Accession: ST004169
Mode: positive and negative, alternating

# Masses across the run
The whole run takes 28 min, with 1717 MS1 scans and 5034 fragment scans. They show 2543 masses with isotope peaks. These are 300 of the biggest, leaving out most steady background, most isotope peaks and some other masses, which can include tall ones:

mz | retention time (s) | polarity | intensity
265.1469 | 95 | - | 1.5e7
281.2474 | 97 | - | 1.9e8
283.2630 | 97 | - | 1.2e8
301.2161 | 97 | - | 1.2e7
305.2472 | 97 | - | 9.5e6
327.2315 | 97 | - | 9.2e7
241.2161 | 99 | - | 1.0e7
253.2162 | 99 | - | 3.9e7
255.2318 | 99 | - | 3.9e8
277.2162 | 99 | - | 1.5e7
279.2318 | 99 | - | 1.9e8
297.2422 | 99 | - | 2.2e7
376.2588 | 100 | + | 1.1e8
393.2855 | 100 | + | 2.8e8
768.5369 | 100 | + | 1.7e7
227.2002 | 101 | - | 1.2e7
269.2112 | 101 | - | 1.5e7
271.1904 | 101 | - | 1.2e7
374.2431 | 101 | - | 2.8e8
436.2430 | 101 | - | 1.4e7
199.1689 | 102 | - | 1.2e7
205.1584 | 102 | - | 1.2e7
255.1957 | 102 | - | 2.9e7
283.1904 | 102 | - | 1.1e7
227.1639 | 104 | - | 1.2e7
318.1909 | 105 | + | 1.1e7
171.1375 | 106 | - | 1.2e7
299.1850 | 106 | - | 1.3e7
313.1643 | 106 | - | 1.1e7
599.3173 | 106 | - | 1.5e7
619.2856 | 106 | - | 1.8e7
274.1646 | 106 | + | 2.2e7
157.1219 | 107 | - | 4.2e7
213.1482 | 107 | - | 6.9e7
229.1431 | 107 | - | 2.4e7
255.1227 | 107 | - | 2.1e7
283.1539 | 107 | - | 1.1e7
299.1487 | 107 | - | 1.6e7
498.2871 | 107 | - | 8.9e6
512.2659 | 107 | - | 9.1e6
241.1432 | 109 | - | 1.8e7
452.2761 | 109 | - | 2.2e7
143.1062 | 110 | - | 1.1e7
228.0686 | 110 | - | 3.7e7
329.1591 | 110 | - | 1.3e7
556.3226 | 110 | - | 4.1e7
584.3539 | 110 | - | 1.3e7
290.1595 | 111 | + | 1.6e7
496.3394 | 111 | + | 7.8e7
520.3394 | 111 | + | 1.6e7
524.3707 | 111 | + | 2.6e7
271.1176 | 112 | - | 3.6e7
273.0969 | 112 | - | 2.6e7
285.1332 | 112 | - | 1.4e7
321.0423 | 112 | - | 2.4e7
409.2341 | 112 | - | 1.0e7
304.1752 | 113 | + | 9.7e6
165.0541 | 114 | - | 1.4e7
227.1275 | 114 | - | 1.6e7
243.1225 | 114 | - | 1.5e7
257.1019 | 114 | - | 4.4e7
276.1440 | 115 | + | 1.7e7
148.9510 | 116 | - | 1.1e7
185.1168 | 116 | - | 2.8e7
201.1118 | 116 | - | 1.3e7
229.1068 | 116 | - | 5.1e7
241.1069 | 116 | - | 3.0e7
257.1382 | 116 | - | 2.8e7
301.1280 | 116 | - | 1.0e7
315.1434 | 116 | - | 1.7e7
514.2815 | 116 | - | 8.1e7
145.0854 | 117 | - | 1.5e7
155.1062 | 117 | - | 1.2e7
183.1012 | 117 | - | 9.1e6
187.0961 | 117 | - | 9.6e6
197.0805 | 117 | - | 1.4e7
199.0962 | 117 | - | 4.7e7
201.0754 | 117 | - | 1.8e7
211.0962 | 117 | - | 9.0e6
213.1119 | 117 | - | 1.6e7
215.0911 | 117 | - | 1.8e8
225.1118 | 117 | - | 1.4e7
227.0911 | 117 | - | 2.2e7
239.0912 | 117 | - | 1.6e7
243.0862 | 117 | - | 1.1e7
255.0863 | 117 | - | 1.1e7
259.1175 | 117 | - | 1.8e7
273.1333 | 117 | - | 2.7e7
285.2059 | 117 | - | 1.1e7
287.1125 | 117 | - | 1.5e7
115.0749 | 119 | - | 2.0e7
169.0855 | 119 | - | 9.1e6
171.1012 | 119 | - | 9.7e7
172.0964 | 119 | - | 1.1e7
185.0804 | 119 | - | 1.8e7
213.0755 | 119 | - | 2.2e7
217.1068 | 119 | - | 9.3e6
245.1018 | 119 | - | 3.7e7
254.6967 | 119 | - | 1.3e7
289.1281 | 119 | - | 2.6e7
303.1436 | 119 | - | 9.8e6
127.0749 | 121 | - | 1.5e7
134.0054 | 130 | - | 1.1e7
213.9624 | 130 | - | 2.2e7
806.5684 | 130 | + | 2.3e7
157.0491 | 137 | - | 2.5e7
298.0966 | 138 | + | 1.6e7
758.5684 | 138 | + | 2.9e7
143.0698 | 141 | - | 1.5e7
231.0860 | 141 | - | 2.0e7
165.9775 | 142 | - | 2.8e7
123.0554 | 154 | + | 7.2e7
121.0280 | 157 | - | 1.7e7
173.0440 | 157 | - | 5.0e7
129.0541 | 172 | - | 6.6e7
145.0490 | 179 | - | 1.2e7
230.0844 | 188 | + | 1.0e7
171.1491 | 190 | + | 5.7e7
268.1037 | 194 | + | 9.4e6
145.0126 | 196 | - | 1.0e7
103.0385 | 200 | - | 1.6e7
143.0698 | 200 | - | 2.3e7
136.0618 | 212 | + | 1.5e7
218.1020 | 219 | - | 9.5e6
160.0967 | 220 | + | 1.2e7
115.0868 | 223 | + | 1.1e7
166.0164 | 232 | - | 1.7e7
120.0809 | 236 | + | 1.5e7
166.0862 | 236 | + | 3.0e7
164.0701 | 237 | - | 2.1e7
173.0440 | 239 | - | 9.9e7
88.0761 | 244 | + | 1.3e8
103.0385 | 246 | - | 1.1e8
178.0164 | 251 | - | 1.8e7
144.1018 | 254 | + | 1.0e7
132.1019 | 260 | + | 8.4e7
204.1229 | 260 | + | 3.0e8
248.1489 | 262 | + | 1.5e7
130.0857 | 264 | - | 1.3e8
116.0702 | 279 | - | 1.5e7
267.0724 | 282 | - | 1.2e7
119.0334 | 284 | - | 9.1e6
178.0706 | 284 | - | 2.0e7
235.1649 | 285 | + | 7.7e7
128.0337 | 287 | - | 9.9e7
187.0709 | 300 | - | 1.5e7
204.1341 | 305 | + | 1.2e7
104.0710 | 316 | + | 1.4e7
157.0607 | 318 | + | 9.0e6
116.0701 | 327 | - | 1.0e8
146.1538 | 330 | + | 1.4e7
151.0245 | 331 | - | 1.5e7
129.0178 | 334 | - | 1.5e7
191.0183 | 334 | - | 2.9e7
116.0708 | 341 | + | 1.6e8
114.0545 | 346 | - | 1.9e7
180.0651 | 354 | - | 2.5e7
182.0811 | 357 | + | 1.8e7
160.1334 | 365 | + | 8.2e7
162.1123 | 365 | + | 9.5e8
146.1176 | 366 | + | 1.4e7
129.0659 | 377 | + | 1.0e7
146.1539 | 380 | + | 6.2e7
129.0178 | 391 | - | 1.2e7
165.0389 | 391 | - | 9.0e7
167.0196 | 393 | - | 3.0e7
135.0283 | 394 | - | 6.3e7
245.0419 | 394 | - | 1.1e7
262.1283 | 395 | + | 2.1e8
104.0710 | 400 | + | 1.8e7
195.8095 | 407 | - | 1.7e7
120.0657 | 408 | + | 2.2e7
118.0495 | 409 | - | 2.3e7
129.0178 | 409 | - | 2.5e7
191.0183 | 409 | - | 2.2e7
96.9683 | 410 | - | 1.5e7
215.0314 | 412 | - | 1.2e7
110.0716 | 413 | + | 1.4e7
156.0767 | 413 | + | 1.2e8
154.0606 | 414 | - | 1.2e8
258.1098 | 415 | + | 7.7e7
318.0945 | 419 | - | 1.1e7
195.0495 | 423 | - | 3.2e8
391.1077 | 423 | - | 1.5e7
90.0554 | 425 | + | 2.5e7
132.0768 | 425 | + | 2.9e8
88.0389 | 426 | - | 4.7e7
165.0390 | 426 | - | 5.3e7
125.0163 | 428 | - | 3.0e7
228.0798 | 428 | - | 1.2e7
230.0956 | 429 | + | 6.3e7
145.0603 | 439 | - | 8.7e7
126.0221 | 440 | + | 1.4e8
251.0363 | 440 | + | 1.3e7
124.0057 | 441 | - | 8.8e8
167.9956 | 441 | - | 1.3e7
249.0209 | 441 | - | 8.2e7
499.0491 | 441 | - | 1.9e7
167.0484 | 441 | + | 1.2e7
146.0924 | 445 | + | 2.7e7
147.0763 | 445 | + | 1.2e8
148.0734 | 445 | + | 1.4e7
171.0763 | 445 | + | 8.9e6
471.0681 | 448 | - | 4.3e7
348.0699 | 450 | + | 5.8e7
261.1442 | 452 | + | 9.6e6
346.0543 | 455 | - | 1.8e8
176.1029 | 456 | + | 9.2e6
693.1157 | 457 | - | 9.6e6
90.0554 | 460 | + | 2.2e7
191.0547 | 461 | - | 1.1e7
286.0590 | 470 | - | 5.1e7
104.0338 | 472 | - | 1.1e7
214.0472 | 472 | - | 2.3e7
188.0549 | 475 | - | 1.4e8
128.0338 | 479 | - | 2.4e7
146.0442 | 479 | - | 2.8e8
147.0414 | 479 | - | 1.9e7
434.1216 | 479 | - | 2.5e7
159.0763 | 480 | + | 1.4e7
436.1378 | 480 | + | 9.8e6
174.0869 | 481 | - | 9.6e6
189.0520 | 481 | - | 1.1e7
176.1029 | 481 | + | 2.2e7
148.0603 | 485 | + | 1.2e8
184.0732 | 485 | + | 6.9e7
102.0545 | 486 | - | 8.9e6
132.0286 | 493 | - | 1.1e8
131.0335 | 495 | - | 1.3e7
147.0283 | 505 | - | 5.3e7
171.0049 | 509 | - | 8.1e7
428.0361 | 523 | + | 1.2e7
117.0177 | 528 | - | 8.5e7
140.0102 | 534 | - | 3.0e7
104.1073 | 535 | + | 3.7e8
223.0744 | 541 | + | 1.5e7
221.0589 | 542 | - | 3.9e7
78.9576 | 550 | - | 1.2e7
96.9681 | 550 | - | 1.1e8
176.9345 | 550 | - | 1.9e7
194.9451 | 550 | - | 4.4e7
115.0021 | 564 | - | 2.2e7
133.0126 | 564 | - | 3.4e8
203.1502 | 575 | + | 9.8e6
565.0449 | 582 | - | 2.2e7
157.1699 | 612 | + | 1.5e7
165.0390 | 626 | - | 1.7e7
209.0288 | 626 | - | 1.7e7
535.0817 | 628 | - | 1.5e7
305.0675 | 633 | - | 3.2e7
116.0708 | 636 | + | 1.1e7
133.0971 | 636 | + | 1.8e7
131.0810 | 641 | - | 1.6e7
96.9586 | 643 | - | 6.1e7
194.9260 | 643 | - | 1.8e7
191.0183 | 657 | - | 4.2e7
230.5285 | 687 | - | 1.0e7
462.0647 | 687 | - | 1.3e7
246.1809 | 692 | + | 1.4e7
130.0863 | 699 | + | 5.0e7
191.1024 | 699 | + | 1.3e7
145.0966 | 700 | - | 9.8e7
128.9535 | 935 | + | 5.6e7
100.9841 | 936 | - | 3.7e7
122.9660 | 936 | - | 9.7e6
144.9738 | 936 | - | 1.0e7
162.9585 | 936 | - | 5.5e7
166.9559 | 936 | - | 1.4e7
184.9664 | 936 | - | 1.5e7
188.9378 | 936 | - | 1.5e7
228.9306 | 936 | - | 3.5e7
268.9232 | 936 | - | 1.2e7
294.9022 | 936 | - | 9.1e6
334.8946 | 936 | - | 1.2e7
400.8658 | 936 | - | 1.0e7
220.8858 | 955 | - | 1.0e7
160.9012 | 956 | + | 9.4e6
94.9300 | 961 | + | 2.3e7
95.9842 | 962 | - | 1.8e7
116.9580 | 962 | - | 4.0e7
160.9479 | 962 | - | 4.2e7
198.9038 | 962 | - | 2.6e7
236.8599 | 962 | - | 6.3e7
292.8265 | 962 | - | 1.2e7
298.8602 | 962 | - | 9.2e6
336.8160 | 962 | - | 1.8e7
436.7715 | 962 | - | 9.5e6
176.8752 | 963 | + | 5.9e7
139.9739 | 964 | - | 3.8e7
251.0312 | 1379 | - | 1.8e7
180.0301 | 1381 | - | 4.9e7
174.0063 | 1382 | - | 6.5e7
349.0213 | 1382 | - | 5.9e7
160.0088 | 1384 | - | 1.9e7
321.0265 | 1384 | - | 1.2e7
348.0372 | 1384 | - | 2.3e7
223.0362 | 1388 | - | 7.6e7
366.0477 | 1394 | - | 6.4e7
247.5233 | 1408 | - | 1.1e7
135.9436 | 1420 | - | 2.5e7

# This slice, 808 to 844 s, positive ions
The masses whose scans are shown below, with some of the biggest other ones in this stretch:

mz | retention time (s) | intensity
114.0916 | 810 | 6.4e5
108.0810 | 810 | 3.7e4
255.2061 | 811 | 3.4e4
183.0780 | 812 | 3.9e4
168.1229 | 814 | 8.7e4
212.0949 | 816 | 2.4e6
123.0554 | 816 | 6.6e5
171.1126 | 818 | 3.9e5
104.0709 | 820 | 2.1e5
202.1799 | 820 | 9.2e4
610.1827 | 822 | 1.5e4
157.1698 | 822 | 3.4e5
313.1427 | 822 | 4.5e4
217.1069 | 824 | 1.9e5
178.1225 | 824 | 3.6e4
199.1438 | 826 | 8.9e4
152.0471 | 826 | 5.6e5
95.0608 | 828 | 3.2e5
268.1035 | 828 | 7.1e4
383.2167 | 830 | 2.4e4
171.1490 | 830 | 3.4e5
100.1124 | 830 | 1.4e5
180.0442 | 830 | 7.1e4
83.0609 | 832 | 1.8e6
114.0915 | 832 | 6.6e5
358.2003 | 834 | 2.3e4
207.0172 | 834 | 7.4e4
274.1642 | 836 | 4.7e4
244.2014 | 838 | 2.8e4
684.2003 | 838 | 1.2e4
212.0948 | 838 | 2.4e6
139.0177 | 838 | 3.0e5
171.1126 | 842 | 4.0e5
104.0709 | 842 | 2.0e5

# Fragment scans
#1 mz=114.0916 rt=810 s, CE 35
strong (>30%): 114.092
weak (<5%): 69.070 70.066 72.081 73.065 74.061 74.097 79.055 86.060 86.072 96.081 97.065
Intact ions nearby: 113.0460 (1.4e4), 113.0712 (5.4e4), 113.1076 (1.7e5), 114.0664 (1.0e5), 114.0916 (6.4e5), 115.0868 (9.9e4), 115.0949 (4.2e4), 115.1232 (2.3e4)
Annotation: Ion formula C6H12NO+; adduct and structure open.
Peak assignments: 114.092 C6H12NO+ precursor; 97.065 C6H9O+ (NH3 lost); 96.081 C6H10N+ (H2O lost); 86.060 C4H8NO+ (C2H4 lost); 79.055 C6H7+ (H2O + NH3 lost); 74.061 C3H8NO+ (C3H4 lost); 73.065 C4H9O+ (C2H3N lost); 72.081 C4H10N+ (C2H2O lost); 70.066 C4H8N+ (C2H4O lost); 69.070 C5H9+ (CH3NO lost)

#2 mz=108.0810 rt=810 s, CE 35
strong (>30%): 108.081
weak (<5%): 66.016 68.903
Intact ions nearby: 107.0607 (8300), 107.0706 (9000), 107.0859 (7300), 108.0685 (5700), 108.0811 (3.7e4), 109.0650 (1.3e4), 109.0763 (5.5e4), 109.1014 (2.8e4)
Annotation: Tentative composition C7H10N+. Another ion of the same compound would help confirm this.

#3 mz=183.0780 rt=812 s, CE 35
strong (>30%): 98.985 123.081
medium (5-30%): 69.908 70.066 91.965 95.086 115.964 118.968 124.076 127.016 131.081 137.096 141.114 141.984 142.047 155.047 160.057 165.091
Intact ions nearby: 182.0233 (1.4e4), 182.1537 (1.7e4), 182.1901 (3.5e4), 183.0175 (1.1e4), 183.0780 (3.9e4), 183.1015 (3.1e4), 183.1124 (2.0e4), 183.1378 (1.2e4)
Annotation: Tentatively Triethyl phosphate, CCOP(=O)(OCC)OCC or a related isomer (C6H15O4P, [M+H]+). The spectrum may be mixed.

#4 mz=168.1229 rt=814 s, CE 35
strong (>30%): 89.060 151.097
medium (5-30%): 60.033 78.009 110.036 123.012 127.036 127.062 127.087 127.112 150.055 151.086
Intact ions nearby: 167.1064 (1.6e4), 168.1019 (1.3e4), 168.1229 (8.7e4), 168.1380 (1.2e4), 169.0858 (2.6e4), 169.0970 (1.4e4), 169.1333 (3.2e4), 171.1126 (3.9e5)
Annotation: [M+NH4]+ of C6H14O4, probably Triethylene glycol, OCCOCCOCCO. Class: Organooxygen compounds. A better scan would help confirm this.
Chance of each structure for C6H14O4 [M+NH4]+: Triethylene glycol, OCCOCCOCCO 0.77; other 0.23
Peak assignments: 151.097 C6H15O4+ (NH3 lost); 89.060 C4H9O2+

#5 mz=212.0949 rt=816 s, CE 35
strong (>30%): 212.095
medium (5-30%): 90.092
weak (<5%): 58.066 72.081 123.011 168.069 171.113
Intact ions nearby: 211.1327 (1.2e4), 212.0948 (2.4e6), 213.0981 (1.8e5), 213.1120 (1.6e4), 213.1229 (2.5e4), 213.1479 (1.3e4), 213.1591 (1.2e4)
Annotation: Ion formula C7H18NO4S+; adduct and structure open. Class: Organic sulfonic acids and derivatives.
Peak assignments: 212.095 C7H18NO4S+ precursor; 168.069 C5H14NO3S+ (C2H4O lost); 123.011 C3H7O3S+ (C4H11NO lost); 90.092 C4H12NO+ (C3H6O3S lost); 72.081 C4H10N+ (C3H8O4S lost); 58.066 C3H8N+ (C4H10O4S lost)

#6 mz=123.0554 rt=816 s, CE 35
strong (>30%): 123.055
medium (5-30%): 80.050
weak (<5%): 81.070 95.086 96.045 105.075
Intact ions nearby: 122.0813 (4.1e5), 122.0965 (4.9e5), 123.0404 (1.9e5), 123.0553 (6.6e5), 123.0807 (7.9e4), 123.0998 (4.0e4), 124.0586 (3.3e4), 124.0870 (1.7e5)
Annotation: Tentatively Nicotinamide, NC(=O)c1cccnc1 or a related isomer (C6H6N2O, [M+H]+). Class: Pyridines and derivatives.
Chance of each structure for C6H6N2O [M+H]+: Nicotinamide, NC(=O)c1cccnc1 0.45; Isonicotinamide, NC(=O)c1ccncc1 0.05; other 0.50
Peak assignments: 123.055 C6H7N2O+ precursor; 96.045 C5H6NO+ (HCN lost); 80.050 C5H6N+ (HNCO lost)

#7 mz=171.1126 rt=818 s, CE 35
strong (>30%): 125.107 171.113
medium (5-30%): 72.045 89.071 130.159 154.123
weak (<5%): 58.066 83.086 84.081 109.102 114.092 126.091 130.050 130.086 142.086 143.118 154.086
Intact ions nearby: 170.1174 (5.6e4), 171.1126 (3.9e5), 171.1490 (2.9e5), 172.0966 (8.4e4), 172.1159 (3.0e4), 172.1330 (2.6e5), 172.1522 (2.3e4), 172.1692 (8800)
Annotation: Ion formula C8H15N2O2+; adduct and structure open.
Chance of each structure for C8H14N2O2 [M+H]+: 2-methyl-5-propan-2-yl-2,5-dihydropyrazine-3,6-diol, CC1N=C(O)C(C(C)C)N=C1O 0.10; 1,5-diazecane-2,6-dione, O=C1CCCCNC(=O)CCN1 0.05; other 0.85
Peak assignments: 171.113 C8H15N2O2+ precursor; 154.086 C8H12NO2+ (NH3 lost); 143.118 C7H15N2O+ (CO lost); 130.086 C6H12NO2+ (C2H3N lost); 126.091 C7H12NO+ (CH3NO lost); 125.107 C7H13N2+ (CH2O2 lost); 89.071 C3H9N2O+ (C5H6O lost); 84.081 C5H10N+ (C3H5NO2 lost); 83.086 C6H11+ (C2H4N2O2 lost); 72.045 C3H6NO+ (C5H9NO lost); 58.066 C3H8N+ (C5H7NO2 lost)

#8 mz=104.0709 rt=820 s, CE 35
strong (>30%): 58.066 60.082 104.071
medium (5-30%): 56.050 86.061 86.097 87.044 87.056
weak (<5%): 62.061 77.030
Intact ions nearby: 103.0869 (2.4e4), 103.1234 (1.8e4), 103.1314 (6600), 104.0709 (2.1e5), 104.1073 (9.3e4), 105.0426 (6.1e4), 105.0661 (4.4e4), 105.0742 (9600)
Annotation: C4H10NO2+; most likely C4H9NO2 as [M+H]+. No structure assigned.
Peak assignments: 104.071 C4H10NO2+ precursor; 87.044 C4H7O2+ (NH3 lost); 86.061 C4H8NO+ (H2O lost); 62.061 C2H8NO+ (C2H2O lost); 60.082 C3H10N+ (CO2 lost); 58.066 C3H8N+ (CH2O2 lost); 56.050 C3H6N+ (CH4O2 lost)

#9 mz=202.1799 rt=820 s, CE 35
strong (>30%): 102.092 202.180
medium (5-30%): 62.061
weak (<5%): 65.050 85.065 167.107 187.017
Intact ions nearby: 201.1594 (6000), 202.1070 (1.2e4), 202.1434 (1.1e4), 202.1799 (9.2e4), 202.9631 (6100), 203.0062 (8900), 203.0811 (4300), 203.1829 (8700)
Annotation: Tentatively 4-Hydroxy-1-(2-hydroxyethyl)-2,2,6,6-tetramethylpiperidine, CC1(C)CC(O)CC(C)(C)N1CCO or a related isomer (C11H23NO2, [M+H]+). Class: Piperidines.
Chance of each structure for C11H23NO2 [M+H]+: 4-Hydroxy-1-(2-hydroxyethyl)-2,2,6,6-tetramethylpiperidine, CC1(C)CC(O)CC(C)(C)N1CCO 0.39; 1-(2-hydroxyethyl)-2,2,5,6-tetramethylpiperidin-4-ol, CC1C(O)CC(C)(C)N(CCO)C1C 0.04; 1-(2-hydroxyethyl)-2,2,5,5-tetramethylpiperidin-4-ol, CC1(C)CN(CCO)C(C)(C)CC1O 0.04; other 0.53
Peak assignments: 202.180 C11H24NO2+ precursor; 102.092 C5H12NO+ (C6H12O lost); 85.065 C5H9O+ (C6H15NO lost); 62.061 C2H8NO+ (C9H16O lost)

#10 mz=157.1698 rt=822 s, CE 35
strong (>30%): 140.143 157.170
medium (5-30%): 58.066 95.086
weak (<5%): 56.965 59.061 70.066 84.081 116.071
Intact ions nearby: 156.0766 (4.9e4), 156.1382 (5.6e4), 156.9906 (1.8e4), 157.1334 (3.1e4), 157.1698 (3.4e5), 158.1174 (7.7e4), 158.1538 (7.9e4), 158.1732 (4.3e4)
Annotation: C9H21N2+; most likely C9H20N2 as [M+H]+. No structure assigned.
Peak assignments: 157.170 C9H21N2+ precursor; 140.143 C9H18N+ (NH3 lost); 70.066 C4H8N+ (C5H13N lost); 59.061 C2H7N2+ (C7H14 lost); 58.066 C3H8N+ (C6H13N lost)

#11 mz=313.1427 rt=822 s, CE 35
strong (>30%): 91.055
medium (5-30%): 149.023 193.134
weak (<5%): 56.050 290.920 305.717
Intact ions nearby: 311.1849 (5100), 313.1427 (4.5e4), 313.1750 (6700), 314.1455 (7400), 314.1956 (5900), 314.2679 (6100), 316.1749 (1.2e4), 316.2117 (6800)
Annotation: Likely Benzyl butyl phthalate, CCCCOC(=O)c1ccccc1C(=O)OCc1ccccc1 or a close isomer (C19H20O4, [M+H]+). Class: Benzene and substituted derivatives.
Peak assignments: 149.023 C8H5O3+ (C11H16O lost); 91.055 C7H7+

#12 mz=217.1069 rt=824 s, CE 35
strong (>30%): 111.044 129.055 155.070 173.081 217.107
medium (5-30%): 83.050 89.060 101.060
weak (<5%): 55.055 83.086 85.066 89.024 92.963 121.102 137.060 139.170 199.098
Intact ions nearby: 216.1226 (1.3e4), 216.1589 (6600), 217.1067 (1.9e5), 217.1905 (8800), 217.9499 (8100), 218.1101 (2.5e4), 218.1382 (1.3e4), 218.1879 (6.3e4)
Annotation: [M+H]+ of C10H16O5; best candidate, uncertain: Lactone G (AA-DEG), O=C1CCCCC(=O)OCCOCCO1.
Chance of each structure for C10H16O5 [M+H]+: Lactone G (AA-DEG), O=C1CCCCC(=O)OCCOCCO1 0.62; other 0.38
Peak assignments: 217.107 C10H17O5+ precursor; 199.098 C10H15O4+ (H2O lost); 173.081 C8H13O4+ (C2H4O lost); 155.070 C8H11O3+ (C2H6O2 lost); 129.055 C6H9O3+ (C4H8O2 lost); 111.044 C6H7O2+ (C4H10O3 lost); 101.060 C5H9O2+ (C5H8O3 lost); 89.060 C4H9O2+ (C6H8O3 lost); 85.066 C5H9O+ (C5H8O4 lost); 83.086 C6H11+ (C4H6O5 lost); 83.050 C5H7O+ (C5H10O4 lost)

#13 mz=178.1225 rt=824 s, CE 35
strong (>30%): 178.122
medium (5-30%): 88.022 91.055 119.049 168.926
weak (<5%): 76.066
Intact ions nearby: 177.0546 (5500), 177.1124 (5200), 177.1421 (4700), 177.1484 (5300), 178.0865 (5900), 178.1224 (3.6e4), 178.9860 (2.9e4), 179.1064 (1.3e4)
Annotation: Ion formula C11H16NO+; adduct and structure open.
Peak assignments: 178.122 C11H16NO+ precursor; 119.049 C8H7O+ (C3H9N lost); 91.055 C7H7+ (C4H9NO lost)

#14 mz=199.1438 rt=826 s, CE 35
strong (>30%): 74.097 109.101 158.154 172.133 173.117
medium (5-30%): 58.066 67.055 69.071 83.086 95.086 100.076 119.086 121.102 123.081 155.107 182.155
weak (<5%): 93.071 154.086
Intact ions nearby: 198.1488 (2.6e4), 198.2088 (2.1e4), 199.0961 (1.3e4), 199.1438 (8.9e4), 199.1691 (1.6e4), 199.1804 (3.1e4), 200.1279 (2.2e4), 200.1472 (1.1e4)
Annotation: Ion formula C10H19N2O2+; adduct and structure open.
Peak assignments: 172.133 C9H18NO2+ (HCN lost); 155.107 C9H15O2+ (CH4N2 lost); 154.086 C8H12NO2+ (C2H7N lost); 123.081 C8H11O+ (C2H8N2O lost); 121.102 C9H13+ (CH6N2O2 lost); 119.086 C9H11+; 109.101 C8H13+ (C2H6N2O2 lost); 100.076 C5H10NO+ (C5H9NO lost); 95.086 C7H11+ (C3H8N2O2 lost); 93.071 C7H9+ (C3H10N2O2 lost); 83.086 C6H11+ (C4H8N2O2 lost); 74.097 C4H12N+ (C6H7NO2 lost); 69.071 C5H9+ (C5H10N2O2 lost); 67.055 C5H7+ (C5H12N2O2 lost); 58.066 C3H8N+ (C7H11NO2 lost)

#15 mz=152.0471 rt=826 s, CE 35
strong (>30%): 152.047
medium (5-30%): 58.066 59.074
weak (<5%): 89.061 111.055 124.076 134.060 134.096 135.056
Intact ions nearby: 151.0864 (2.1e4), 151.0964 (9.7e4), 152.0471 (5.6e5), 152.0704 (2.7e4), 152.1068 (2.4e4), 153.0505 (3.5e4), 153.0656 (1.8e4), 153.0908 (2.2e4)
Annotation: [M+K]+ of C6H11NO; best candidate, uncertain: Caprolactam, OC1=NCCCCC1. Another ion of the same compound would help confirm this.
Peak assignments: 152.047 C6H11KNO+ precursor; 58.066 C3H8N+ (C3H3KO lost)

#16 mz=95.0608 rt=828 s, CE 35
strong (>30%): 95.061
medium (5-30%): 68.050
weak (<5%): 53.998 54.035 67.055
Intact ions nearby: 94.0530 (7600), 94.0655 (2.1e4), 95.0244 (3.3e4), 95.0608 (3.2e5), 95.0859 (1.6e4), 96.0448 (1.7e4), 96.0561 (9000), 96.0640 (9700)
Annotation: Ion formula C5H7N2+; adduct and structure open.
Peak assignments: 95.061 C5H7N2+ precursor; 68.050 C4H6N+ (HCN lost); 54.035 C3H4N+ (C2H3N lost)

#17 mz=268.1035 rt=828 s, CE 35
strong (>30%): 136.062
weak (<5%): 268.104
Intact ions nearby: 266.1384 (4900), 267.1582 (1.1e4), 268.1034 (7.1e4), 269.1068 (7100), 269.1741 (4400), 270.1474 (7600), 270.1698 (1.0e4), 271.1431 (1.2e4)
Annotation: C10H14N5O4+; most likely C10H13N5O4 as [M+H]+. No structure assigned.
Chance of each structure for C10H13N5O4 [M+H]+: Adenosine, Nc1ncnc2c1ncn2C1OC(CO)C(O)C1O 0.15; 2-(hydroxymethyl)-5-(2-imino-1H-purin-9-yl)oxolane-3,4-diol, N=c1nc2c(c[nH]1)ncn2C1OC(CO)C(O)C1O 0.04; Nc1nncc2c1ncn2C1OC(CO)C(O)C1O 0.03; other 0.78
Peak assignments: 268.104 C10H14N5O4+ precursor; 136.062 C5H6N5+ (C5H8O4 lost)

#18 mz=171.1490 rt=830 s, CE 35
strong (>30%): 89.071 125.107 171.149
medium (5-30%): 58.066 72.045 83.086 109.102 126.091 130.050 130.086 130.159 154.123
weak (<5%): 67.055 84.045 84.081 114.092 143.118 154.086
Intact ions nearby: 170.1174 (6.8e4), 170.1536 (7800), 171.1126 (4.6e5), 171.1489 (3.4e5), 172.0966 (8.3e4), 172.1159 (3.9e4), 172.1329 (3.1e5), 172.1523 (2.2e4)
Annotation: C9H19N2O+; most likely C9H18N2O as [M+H]+. No structure assigned. The spectrum may be mixed.
Peak assignments: 171.149 C9H19N2O+ precursor; 154.123 C9H16NO+ (NH3 lost); 143.118 C7H15N2O+ (C2H4 lost); 126.091 C7H12NO+ (C2H7N lost); 125.107 C7H13N2+ (C2H6O lost); 109.102 C8H13+ (CH6N2O lost); 89.071 C3H9N2O+ (C6H10 lost); 84.081 C5H10N+ (C4H9NO lost); 83.086 C6H11+ (C3H8N2O lost); 72.045 C3H6NO+ (C6H13N lost); 67.055 C5H7+ (C4H12N2O lost); 58.066 C3H8N+ (C6H11NO lost)

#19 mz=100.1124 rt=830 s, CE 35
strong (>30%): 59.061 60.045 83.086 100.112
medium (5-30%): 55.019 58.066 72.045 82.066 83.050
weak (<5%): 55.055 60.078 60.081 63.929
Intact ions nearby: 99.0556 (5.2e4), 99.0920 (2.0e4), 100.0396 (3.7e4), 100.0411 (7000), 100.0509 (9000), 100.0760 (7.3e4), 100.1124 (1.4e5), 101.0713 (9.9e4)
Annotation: Ion formula C6H14N+; adduct and structure open.

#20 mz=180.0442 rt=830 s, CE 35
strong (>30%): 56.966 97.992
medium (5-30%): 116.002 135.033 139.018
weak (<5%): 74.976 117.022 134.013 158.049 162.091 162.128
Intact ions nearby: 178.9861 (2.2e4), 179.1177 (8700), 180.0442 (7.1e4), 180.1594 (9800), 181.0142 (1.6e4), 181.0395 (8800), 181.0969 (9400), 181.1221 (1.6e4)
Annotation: Probably not a sample metabolite as such: calcium adduct ion, CaC6H10N3O+.

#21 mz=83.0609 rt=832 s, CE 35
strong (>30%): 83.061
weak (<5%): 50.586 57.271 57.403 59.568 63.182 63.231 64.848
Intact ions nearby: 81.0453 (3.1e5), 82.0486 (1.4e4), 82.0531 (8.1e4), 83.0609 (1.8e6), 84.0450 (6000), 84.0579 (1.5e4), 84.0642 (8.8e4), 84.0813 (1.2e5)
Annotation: Tentative composition C4H7N2+. Another ion of the same compound would help confirm this.

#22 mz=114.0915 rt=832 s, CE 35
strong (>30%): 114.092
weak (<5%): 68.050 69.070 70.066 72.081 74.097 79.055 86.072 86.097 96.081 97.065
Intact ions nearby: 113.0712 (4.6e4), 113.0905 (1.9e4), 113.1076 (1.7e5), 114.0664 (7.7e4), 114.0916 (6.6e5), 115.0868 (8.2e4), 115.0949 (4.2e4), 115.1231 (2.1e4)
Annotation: C6H12NO+; most likely C6H11NO as [M+H]+. No structure assigned.
Chance of each structure for C6H13NO2 [M+H-H2O]+: Aminocaproic acid, NCCCCCC(=O)O 0.08; Leucine, CC(C)CC(N)C(=O)O 0.03; other 0.89
Peak assignments: 114.092 C6H12NO+ precursor; 97.065 C6H9O+ (NH3 lost); 96.081 C6H10N+ (H2O lost); 86.097 C5H12N+ (CO lost); 79.055 C6H7+ (H2O + NH3 lost); 72.081 C4H10N+ (C2H2O lost); 70.066 C4H8N+ (C2H4O lost); 69.070 C5H9+ (CH3NO lost); 68.050 C4H6N+ (C2H6O lost)

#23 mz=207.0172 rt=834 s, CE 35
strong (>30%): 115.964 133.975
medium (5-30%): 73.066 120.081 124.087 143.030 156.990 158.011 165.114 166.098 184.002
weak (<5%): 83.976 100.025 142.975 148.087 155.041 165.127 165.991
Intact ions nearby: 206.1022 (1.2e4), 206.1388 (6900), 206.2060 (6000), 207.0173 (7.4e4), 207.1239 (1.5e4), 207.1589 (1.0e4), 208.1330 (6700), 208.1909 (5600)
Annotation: Likely inorganic or metal-containing ion. A better scan would help confirm this.

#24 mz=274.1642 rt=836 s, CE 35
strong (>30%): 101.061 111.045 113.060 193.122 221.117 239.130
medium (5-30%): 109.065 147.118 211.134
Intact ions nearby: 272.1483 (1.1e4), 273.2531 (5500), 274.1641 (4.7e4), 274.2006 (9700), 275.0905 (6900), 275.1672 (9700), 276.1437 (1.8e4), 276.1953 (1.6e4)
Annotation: C13H24NO5+; most likely C13H20O5 as [M+NH4]+. No structure assigned.
Chance of each structure for C13H20O5 [M+NH4]+: CC1CC(C)(C2OC(=O)C(C)C(O)C2C)OC1=O 0.19; CC(=O)C1(C)CC2(O)CC(C)(C(C)=O)OC2(C)O1 0.08; other 0.73
Peak assignments: 239.130 C13H19O4+ (H2O + NH3 lost); 221.117 C13H17O3+ (2 H2O + NH3 lost); 211.134 C12H19O3+ (CH5NO2 lost); 193.122 C12H17O2+; 147.118 C11H15+; 113.060 C6H9O2+ (C7H15NO3 lost); 111.045 C6H7O2+ (C7H17NO3 lost); 109.065 C7H9O+ (C6H15NO4 lost); 101.061 C5H9O2+ (C8H15NO3 lost)

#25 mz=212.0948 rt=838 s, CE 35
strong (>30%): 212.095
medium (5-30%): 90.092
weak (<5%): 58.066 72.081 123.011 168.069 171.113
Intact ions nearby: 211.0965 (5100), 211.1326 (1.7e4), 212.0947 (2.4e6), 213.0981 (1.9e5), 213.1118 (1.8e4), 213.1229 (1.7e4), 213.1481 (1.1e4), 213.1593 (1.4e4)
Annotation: Ion formula C7H18NO4S+; adduct and structure open. Class: Organic sulfonic acids and derivatives.
Peak assignments: 212.095 C7H18NO4S+ precursor; 168.069 C5H14NO3S+ (C2H4O lost); 123.011 C3H7O3S+ (C4H11NO lost); 90.092 C4H12NO+ (C3H6O3S lost); 72.081 C4H10N+ (C3H8O4S lost); 58.066 C3H8N+ (C4H10O4S lost)

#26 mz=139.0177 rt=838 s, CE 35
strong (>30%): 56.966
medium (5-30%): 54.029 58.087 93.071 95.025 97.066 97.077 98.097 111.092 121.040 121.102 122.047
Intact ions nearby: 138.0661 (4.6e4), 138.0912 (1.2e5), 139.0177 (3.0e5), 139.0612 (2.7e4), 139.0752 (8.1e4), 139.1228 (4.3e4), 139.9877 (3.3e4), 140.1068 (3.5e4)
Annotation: No annotation.

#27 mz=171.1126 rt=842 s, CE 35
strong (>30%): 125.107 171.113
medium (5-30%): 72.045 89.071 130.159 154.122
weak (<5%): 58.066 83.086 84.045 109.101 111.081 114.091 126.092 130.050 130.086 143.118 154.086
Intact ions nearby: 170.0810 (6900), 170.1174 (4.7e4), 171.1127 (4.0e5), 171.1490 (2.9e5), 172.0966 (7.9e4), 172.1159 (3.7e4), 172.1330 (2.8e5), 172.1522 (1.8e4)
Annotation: Ion formula C8H15N2O2+; adduct and structure open.
Chance of each structure for C8H14N2O2 [M+H]+: 2-methyl-5-propan-2-yl-2,5-dihydropyrazine-3,6-diol, CC1N=C(O)C(C(C)C)N=C1O 0.10; 1,5-diazecane-2,6-dione, O=C1CCCCNC(=O)CCN1 0.05; other 0.85
Peak assignments: 171.113 C8H15N2O2+ precursor; 154.086 C8H12NO2+ (NH3 lost); 130.086 C6H12NO2+ (C2H3N lost); 126.092 C7H12NO+ (CH3NO lost); 125.107 C7H13N2+ (CH2O2 lost); 114.091 C6H12NO+ (C2H3NO lost); 89.071 C3H9N2O+ (C5H6O lost); 83.086 C6H11+ (C2H4N2O2 lost); 72.045 C3H6NO+ (C5H9NO lost); 58.066 C3H8N+ (C5H7NO2 lost)

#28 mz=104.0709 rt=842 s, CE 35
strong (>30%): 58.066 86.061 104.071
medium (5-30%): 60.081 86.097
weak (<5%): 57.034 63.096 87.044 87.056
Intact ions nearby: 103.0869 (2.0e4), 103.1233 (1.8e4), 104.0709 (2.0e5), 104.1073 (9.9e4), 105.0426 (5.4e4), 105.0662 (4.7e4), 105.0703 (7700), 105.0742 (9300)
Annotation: Tentatively 3-aminoisobutanoic acid, CC(CN)C(=O)O or a related isomer (C4H9NO2, [M+H]+).
Chance of each structure for C4H9NO2 [M+H]+: 3-aminoisobutanoic acid, CC(CN)C(=O)O 0.34; other 0.66
Peak assignments: 104.071 C4H10NO2+ precursor; 87.044 C4H7O2+ (NH3 lost); 86.061 C4H8NO+ (H2O lost); 60.081 C3H10N+ (CO2 lost); 58.066 C3H8N+ (CH2O2 lost); 57.034 C3H5O+ (CH5NO lost)

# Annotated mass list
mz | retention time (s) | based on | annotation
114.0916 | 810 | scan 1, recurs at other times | C6H12NO+ (perhaps background, or a peak's tail)
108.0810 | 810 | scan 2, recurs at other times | tentatively C7H10N+ (perhaps background, or a peak's tail)
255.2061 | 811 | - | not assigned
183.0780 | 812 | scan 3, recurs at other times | tentatively Triethyl phosphate or an isomer, C6H15O4P [M+H]+ (the spectrum may be mixed), usually a lab contaminant (perhaps background, or a peak's tail)
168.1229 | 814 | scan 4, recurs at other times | likely Triethylene glycol, C6H14O4 [M+NH4]+, usually a lab contaminant (perhaps background, or a peak's tail)
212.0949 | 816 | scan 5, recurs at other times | C7H18NO4S+ (perhaps background, or a peak's tail)
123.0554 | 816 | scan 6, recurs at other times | tentatively Nicotinamide or an isomer, C6H6N2O [M+H]+ (perhaps background, or a peak's tail)
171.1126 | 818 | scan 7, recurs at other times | C8H15N2O2+ (perhaps background, or a peak's tail)
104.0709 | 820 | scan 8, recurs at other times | probably C4H9NO2 [M+H]+ (perhaps background, or a peak's tail)
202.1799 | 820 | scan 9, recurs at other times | tentatively 4-Hydroxy-1-(2-hydroxyethyl)-2,2,6,6-tetramethylpiperidine or an isomer, C11H23NO2 [M+H]+, usually a lab contaminant (perhaps background, or a peak's tail)
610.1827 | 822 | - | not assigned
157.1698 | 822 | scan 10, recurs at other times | probably C9H20N2 [M+H]+ (perhaps background, or a peak's tail)
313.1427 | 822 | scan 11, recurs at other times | likely Benzyl butyl phthalate or an isomer, C19H20O4 [M+H]+, usually a lab contaminant (perhaps background, or a peak's tail)
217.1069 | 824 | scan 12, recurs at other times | tentatively Lactone G (AA-DEG), C10H16O5 [M+H]+, usually a lab contaminant (perhaps background, or a peak's tail)
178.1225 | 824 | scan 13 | C11H16NO+
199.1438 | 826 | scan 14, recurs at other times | C10H19N2O2+ (perhaps background, or a peak's tail)
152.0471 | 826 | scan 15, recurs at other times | tentatively Caprolactam, C6H11NO [M+K]+, usually a lab contaminant (perhaps background, or a peak's tail)
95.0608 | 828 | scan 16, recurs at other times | C5H7N2+ (perhaps background, or a peak's tail)
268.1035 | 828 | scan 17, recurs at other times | probably C10H13N5O4 [M+H]+ (perhaps background, or a peak's tail)
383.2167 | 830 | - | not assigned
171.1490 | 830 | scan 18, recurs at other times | probably C9H18N2O [M+H]+ (the spectrum may be mixed) (perhaps background, or a peak's tail)
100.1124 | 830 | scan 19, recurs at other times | probably C6H14N+ (perhaps background, or a peak's tail)
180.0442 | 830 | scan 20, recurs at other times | probably a calcium adduct ion (perhaps background, or a peak's tail)
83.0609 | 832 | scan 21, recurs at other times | tentatively C4H7N2+ (perhaps background, or a peak's tail)
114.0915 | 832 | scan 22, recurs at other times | probably C6H11NO [M+H]+ (perhaps background, or a peak's tail)
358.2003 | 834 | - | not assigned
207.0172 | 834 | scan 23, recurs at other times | probably an inorganic or metal-containing ion (perhaps background, or a peak's tail)
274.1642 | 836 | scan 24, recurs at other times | probably C13H20O5 [M+NH4]+ (perhaps background, or a peak's tail)
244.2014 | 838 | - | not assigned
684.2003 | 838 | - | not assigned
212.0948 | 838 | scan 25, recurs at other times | C7H18NO4S+ (perhaps background, or a peak's tail)
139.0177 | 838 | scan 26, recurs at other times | not assigned (perhaps background, or a peak's tail)
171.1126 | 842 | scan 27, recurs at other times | C8H15N2O2+ (perhaps background, or a peak's tail)
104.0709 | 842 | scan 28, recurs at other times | tentatively 3-aminoisobutanoic acid or an isomer, C4H9NO2 [M+H]+ (perhaps background, or a peak's tail)